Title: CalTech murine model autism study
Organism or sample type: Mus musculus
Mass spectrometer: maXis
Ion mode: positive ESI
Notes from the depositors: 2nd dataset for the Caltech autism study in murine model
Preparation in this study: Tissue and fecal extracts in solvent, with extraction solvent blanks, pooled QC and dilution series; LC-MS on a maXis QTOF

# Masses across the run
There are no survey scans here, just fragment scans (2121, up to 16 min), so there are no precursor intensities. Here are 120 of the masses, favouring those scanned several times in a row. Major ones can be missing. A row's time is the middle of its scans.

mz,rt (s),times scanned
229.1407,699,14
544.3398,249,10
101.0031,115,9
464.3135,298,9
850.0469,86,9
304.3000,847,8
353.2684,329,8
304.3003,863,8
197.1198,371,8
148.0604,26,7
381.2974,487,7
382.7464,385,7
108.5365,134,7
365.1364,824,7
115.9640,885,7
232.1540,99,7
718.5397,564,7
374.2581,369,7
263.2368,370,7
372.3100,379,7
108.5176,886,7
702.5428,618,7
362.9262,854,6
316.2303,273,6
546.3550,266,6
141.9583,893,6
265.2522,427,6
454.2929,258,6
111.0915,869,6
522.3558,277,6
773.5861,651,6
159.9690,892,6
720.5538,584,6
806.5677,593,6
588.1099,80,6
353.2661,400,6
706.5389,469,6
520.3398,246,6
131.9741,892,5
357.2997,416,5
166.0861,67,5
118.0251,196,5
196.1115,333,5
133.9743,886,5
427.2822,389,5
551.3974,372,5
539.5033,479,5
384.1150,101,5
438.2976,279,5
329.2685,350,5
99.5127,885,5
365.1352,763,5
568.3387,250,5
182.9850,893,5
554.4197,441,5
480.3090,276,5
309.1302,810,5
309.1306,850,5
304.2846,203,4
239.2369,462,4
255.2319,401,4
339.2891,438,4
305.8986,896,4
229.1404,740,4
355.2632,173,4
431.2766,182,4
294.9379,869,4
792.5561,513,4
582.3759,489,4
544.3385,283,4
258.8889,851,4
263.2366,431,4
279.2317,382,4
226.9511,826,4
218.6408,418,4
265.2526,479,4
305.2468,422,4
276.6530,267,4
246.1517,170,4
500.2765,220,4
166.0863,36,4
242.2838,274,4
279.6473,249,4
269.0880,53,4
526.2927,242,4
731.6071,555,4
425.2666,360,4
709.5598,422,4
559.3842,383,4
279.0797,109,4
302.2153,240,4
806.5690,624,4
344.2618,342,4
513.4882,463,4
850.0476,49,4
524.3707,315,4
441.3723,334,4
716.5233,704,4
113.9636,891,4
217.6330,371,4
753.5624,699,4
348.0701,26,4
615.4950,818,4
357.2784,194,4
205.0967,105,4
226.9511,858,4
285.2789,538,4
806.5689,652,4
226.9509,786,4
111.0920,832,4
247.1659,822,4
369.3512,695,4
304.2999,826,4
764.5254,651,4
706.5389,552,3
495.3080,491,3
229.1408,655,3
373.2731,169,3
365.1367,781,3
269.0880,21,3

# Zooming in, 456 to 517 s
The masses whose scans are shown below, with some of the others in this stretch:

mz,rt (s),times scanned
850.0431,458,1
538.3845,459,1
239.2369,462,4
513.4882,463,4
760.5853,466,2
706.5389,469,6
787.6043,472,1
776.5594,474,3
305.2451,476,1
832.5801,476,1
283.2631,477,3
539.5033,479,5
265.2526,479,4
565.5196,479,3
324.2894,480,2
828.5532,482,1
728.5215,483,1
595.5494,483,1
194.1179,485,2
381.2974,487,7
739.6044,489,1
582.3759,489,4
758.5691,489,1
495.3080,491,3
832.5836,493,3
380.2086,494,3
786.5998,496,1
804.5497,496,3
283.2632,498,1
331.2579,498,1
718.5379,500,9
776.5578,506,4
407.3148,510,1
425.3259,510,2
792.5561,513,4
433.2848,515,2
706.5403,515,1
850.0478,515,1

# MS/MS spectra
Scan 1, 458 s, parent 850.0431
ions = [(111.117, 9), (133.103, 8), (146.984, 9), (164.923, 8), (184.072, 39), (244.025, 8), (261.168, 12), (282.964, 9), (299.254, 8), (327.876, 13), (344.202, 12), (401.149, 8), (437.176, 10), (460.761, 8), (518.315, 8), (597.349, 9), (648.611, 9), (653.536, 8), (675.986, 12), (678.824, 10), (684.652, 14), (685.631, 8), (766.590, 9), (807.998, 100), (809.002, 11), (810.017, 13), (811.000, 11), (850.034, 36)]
Neutral losses: C3H6 to 807.998. Low-mass fragments fit 111.117 C8H15+.

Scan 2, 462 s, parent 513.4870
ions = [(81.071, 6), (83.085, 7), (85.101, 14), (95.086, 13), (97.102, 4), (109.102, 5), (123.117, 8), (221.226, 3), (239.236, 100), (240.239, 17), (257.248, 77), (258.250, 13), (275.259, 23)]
Ion formula C32H65O4+; adduct and structure open. Class: Fatty Acyls.
Assigned peaks: m/z 81.071 C6H9+; m/z 83.085 C6H11+; m/z 85.101 C6H13+; m/z 95.086 C7H11+; m/z 109.102 C8H13+; m/z 123.117 C9H15+; m/z 239.236 C16H31O+; m/z 257.248 C16H33O2+; m/z 275.259 C16H35O3+

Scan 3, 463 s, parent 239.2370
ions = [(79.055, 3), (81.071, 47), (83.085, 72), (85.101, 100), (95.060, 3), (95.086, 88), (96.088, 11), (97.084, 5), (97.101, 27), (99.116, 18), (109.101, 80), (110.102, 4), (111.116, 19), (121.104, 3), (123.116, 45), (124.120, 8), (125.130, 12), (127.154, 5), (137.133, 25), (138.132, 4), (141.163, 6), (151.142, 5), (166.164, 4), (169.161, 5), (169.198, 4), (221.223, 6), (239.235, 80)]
Ion formula C16H31O+; adduct and structure open. Possibly formed in the source.
Assigned peaks: m/z 81.071 C6H9+ (loss of C10H22O); m/z 83.085 C6H11+ (loss of C10H20O); m/z 85.101 C6H13+ (loss of C10H18O); m/z 95.086 C7H11+ (loss of C9H20O); m/z 97.101 C7H13+ (loss of C9H18O); m/z 99.116 C7H15+ (loss of C9H16O); m/z 109.101 C8H13+ (loss of C8H18O); m/z 111.116 C8H15+ (loss of C8H16O); m/z 123.116 C9H15+ (loss of C7H16O); m/z 137.133 C10H17+ (loss of C6H14O); m/z 141.163 C10H21+ (loss of C6H10O); m/z 239.235 C16H31O+ precursor

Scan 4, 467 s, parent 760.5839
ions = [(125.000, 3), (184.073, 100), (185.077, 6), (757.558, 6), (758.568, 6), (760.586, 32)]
C42H83NO8P+; most likely C42H82NO8P as [M+H]+. No structure assigned.
Assigned peaks: m/z 184.073 C5H15NO4P+; m/z 760.586 C42H83NO8P+ precursor

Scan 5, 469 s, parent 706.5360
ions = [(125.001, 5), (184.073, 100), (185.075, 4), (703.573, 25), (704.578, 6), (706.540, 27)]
[M+H]+ of PC 30:0, C38H76NO8P (rule-based lipid annotation). Sum composition; the individual chains are not resolved.
Assigned peaks: m/z 125.001 C2H6O4P+; m/z 184.073 C5H15NO4P+; m/z 706.540 C38H77NO8P+ precursor

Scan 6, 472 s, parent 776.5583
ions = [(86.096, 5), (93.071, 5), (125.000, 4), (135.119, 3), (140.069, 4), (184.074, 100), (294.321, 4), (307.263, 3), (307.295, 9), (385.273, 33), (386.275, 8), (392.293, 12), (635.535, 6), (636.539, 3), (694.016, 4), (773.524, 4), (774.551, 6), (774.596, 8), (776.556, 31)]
Ion formula C45H79NO7P+; adduct and structure open.
Assigned peaks: m/z 86.096 C5H12N+; m/z 93.071 C7H9+; m/z 125.000 C2H6O4P+; m/z 184.074 C5H15NO4P+; m/z 776.556 C45H79NO7P+ precursor

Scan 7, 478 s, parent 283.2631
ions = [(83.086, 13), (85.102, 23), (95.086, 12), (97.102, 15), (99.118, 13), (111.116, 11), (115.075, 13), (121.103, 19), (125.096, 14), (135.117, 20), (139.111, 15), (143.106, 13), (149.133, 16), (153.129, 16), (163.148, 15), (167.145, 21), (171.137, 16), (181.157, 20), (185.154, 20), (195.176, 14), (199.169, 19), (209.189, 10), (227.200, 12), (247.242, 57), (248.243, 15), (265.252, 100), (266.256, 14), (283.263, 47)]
Ion formula C18H35O2+; adduct and structure open.
Assigned peaks: m/z 83.086 C6H11+; m/z 85.102 C6H13+ (loss of C12H22O2); m/z 95.086 C7H11+ (loss of C11H24O2); m/z 97.102 C7H13+ (loss of C11H22O2); m/z 111.116 C8H15+ (loss of C10H20O2); m/z 115.075 C6H11O2+ (loss of C12H24); m/z 125.096 C8H13O+ (loss of C10H22O); m/z 135.117 C10H15+; m/z 139.111 C9H15O+ (loss of C9H20O); m/z 143.106 C8H15O2+ (loss of C10H20); m/z 149.133 C11H17+; m/z 153.129 C10H17O+ (loss of C8H18O); m/z 171.137 C10H19O2+ (loss of C8H16); m/z 185.154 C11H21O2+ (loss of C7H14); m/z 199.169 C12H23O2+ (loss of C6H12); m/z 209.189 C14H25O+ (loss of C4H10O); m/z 227.200 C14H27O2+ (loss of C4H8); m/z 247.242 C18H31+ (loss of 2 H2O); m/z 265.252 C18H33O+ (loss of H2O); m/z 283.263 C18H35O2+ precursor

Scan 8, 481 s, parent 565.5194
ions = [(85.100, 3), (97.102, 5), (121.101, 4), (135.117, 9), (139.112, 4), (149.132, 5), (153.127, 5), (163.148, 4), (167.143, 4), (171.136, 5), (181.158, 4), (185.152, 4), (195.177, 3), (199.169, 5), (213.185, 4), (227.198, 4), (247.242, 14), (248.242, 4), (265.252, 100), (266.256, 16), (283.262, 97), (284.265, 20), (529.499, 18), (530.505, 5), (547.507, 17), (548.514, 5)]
Ion formula C36H69O4+; adduct and structure open.
Assigned peaks: m/z 97.102 C7H13+; m/z 135.117 C10H15+; m/z 149.132 C11H17+; m/z 153.127 C10H17O+; m/z 167.143 C11H19O+; m/z 199.169 C12H23O2+; m/z 247.242 C18H31+; m/z 265.252 C18H33O+; m/z 283.262 C18H35O2+; m/z 529.499 C36H65O2+ (loss of 2 H2O); m/z 547.507 C36H67O3+ (loss of H2O)

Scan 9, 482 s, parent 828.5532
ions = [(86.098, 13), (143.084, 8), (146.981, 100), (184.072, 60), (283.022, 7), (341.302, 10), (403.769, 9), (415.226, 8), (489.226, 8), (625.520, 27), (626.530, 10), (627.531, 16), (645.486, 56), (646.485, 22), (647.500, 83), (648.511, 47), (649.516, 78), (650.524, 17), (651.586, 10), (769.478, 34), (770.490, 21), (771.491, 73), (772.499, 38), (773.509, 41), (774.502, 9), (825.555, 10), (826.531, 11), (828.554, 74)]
Ion formula probably C46H80NNaO8P+.
Assigned peaks: m/z 146.981 C2H5NaO4P+; m/z 769.478 C43H71NaO8P+ (loss of C3H9N); m/z 770.490 C43H72NaO8P+•; m/z 771.491 C43H73NaO8P+ (loss of C3H7N); m/z 828.554 C46H80NNaO8P+ precursor

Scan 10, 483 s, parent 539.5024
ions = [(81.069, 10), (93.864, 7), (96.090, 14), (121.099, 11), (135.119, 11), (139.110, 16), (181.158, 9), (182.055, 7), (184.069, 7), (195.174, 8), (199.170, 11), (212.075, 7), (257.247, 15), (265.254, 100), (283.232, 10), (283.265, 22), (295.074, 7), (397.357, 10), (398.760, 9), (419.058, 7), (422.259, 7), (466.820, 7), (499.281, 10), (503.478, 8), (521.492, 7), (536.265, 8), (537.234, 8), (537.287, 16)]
Ion formula C34H67O4+; adduct and structure open. Class: Fatty Acyls.
Assigned peaks: m/z 81.069 C6H9+; m/z 181.158 C12H21O+; m/z 195.174 C13H23O+; m/z 199.170 C12H23O2+; m/z 257.247 C16H33O2+; m/z 265.254 C18H33O+; m/z 283.265 C18H35O2+; m/z 521.492 C34H65O3+ (loss of H2O)

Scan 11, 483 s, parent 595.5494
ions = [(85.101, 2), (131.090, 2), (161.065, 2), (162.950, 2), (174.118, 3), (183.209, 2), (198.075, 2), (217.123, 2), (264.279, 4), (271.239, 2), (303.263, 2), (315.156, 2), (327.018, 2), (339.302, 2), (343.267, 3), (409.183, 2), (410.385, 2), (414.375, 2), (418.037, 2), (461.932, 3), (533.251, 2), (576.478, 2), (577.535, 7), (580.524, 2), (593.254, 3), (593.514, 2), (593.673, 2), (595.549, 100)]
Low-mass fragments fit 85.101 C6H13+.

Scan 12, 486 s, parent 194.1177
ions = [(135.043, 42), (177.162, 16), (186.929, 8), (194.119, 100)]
Ion formula C11H16NO2+; adduct and structure open.
Assigned peaks: m/z 135.043 C8H7O2+ (loss of C3H9N); m/z 194.119 C11H16NO2+ precursor

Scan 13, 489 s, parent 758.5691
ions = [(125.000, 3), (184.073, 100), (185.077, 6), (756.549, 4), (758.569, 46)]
phosphatidylcholine; PC 34:2; C42H80NO8P; [M+H]+.
Assigned peaks: m/z 184.073 C5H15NO4P+; m/z 758.569 C42H81NO8P+ precursor

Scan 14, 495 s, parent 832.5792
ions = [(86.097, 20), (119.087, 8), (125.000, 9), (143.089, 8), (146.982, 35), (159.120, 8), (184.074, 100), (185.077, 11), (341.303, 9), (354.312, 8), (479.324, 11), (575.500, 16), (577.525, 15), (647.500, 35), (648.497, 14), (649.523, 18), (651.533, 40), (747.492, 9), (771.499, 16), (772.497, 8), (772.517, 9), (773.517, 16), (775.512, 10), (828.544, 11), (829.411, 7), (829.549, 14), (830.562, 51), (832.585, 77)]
Tentatively the lipid PC 40:7 (C48H82NO8P, [M+H]+).
Assigned peaks: m/z 86.097 C5H12N+; m/z 119.087 C9H11+; m/z 125.000 C2H6O4P+; m/z 184.074 C5H15NO4P+; m/z 341.303 C21H41O3+; m/z 575.500 C37H67O4+; m/z 577.525 C40H67NO+•; m/z 747.492 C43H72O8P+ (loss of C5H11N); m/z 773.517 C45H74O8P+ (loss of C3H9N); m/z 832.585 C48H83NO8P+ precursor

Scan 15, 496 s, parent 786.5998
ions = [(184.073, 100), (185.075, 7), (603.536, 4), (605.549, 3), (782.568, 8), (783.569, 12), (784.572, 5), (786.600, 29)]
Fragments are those of a phosphatidylcholine. Mass fits PC 36:2, C44H84NO8P, as [M+H]+.
Assigned peaks: m/z 184.073 C5H15NO4P+; m/z 786.600 C44H85NO8P+ precursor

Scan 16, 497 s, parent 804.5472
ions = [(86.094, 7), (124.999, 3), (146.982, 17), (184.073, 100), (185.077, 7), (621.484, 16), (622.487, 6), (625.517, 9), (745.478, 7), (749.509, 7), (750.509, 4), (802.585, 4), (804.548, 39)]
Ion formula C44H80NNaO8P+; adduct and structure open.
Assigned peaks: m/z 146.982 C2H5NaO4P+; m/z 745.478 C41H71NaO8P+ (loss of C3H9N); m/z 804.548 C44H80NNaO8P+ precursor

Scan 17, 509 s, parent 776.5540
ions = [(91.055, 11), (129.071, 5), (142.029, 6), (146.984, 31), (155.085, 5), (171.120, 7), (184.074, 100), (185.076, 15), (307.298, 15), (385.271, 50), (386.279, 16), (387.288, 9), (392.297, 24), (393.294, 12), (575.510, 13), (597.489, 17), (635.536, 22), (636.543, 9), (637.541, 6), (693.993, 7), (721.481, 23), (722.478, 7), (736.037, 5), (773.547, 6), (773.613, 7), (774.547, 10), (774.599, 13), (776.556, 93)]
Ion formula C45H79NO7P+; adduct and structure open. Class: Glycerophospholipids.
Assigned peaks: m/z 91.055 C7H7+; m/z 129.071 C10H9+; m/z 146.984 C4H4O4P+; m/z 155.085 C12H11+; m/z 184.074 C5H15NO4P+; m/z 307.298 C21H39O+; m/z 386.279 C21H41NO3P+; m/z 387.288 C25H39O3+; m/z 392.297 C27H38NO+; m/z 776.556 C45H79NO7P+ precursor

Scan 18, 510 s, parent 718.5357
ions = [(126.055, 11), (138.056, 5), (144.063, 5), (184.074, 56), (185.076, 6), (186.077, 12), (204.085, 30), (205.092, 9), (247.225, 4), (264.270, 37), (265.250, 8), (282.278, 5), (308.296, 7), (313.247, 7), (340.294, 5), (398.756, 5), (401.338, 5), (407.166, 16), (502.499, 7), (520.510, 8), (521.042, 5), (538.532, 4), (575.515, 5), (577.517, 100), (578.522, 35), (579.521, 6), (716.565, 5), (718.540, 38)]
Ion formula C39H77NO8P+; adduct and structure open.
Assigned peaks: m/z 126.055 C6H8NO2+; m/z 138.056 C7H8NO2+; m/z 184.074 C5H15NO4P+; m/z 264.270 C18H34N+; m/z 282.278 C18H36NO+; m/z 308.296 C20H38NO+; m/z 502.499 C34H64NO+; m/z 520.510 C34H66NO2+ (loss of C5H11O6P); m/z 575.515 C34H72O4P+ (loss of C5H5NO4); m/z 577.517 C37H69O4+ (loss of C2H8NO4P); m/z 718.540 C39H77NO8P+ precursor

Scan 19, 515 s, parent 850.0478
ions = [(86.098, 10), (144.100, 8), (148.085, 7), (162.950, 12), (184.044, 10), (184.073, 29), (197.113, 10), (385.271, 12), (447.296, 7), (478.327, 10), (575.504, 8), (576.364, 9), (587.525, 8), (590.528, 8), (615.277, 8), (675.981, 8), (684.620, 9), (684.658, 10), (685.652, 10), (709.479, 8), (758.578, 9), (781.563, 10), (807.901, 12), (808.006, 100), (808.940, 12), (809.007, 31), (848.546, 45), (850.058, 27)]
Neutral losses: C3H6 to 808.006. Low-mass fragments fit 86.098 C5H12N+.

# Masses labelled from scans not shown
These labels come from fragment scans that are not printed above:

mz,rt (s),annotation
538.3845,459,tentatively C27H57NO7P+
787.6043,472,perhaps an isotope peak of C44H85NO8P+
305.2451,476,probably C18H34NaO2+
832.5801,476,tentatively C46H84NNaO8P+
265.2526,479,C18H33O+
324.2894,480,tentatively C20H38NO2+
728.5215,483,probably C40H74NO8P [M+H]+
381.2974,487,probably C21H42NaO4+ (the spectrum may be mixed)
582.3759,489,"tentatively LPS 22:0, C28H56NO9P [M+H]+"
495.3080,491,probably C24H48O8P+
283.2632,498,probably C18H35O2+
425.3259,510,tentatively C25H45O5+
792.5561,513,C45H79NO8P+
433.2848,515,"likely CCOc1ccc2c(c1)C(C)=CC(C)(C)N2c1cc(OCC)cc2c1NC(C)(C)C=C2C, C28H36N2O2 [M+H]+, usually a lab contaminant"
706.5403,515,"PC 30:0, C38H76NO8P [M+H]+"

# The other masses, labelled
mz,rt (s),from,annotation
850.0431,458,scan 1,unassigned
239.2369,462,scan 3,C16H31O+
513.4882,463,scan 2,C32H65O4+
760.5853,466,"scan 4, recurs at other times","probably C42H82NO8P [M+H]+ (perhaps background, or a peak's tail)"
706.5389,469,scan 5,"PC 30:0, C38H76NO8P [M+H]+"
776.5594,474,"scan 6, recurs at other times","C45H79NO7P+ (perhaps background, or a peak's tail)"
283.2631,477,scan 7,C18H35O2+
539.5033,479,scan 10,C34H67O4+
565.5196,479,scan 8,C36H69O4+
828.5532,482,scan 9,tentatively C46H80NNaO8P+
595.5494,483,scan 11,unassigned
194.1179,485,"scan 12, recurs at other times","C11H16NO2+ (perhaps background, or a peak's tail)"
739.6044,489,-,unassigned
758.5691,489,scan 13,"PC 34:2, C42H80NO8P [M+H]+"
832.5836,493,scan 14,"tentatively PC 40:7, C48H82NO8P [M+H]+"
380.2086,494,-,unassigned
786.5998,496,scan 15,"PC 36:2, C44H84NO8P [M+H]+"
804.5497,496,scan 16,C44H80NNaO8P+
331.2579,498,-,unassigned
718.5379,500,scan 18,C39H77NO8P+
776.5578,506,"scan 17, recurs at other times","C45H79NO7P+ (perhaps background, or a peak's tail)"
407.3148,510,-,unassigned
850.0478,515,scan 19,unassigned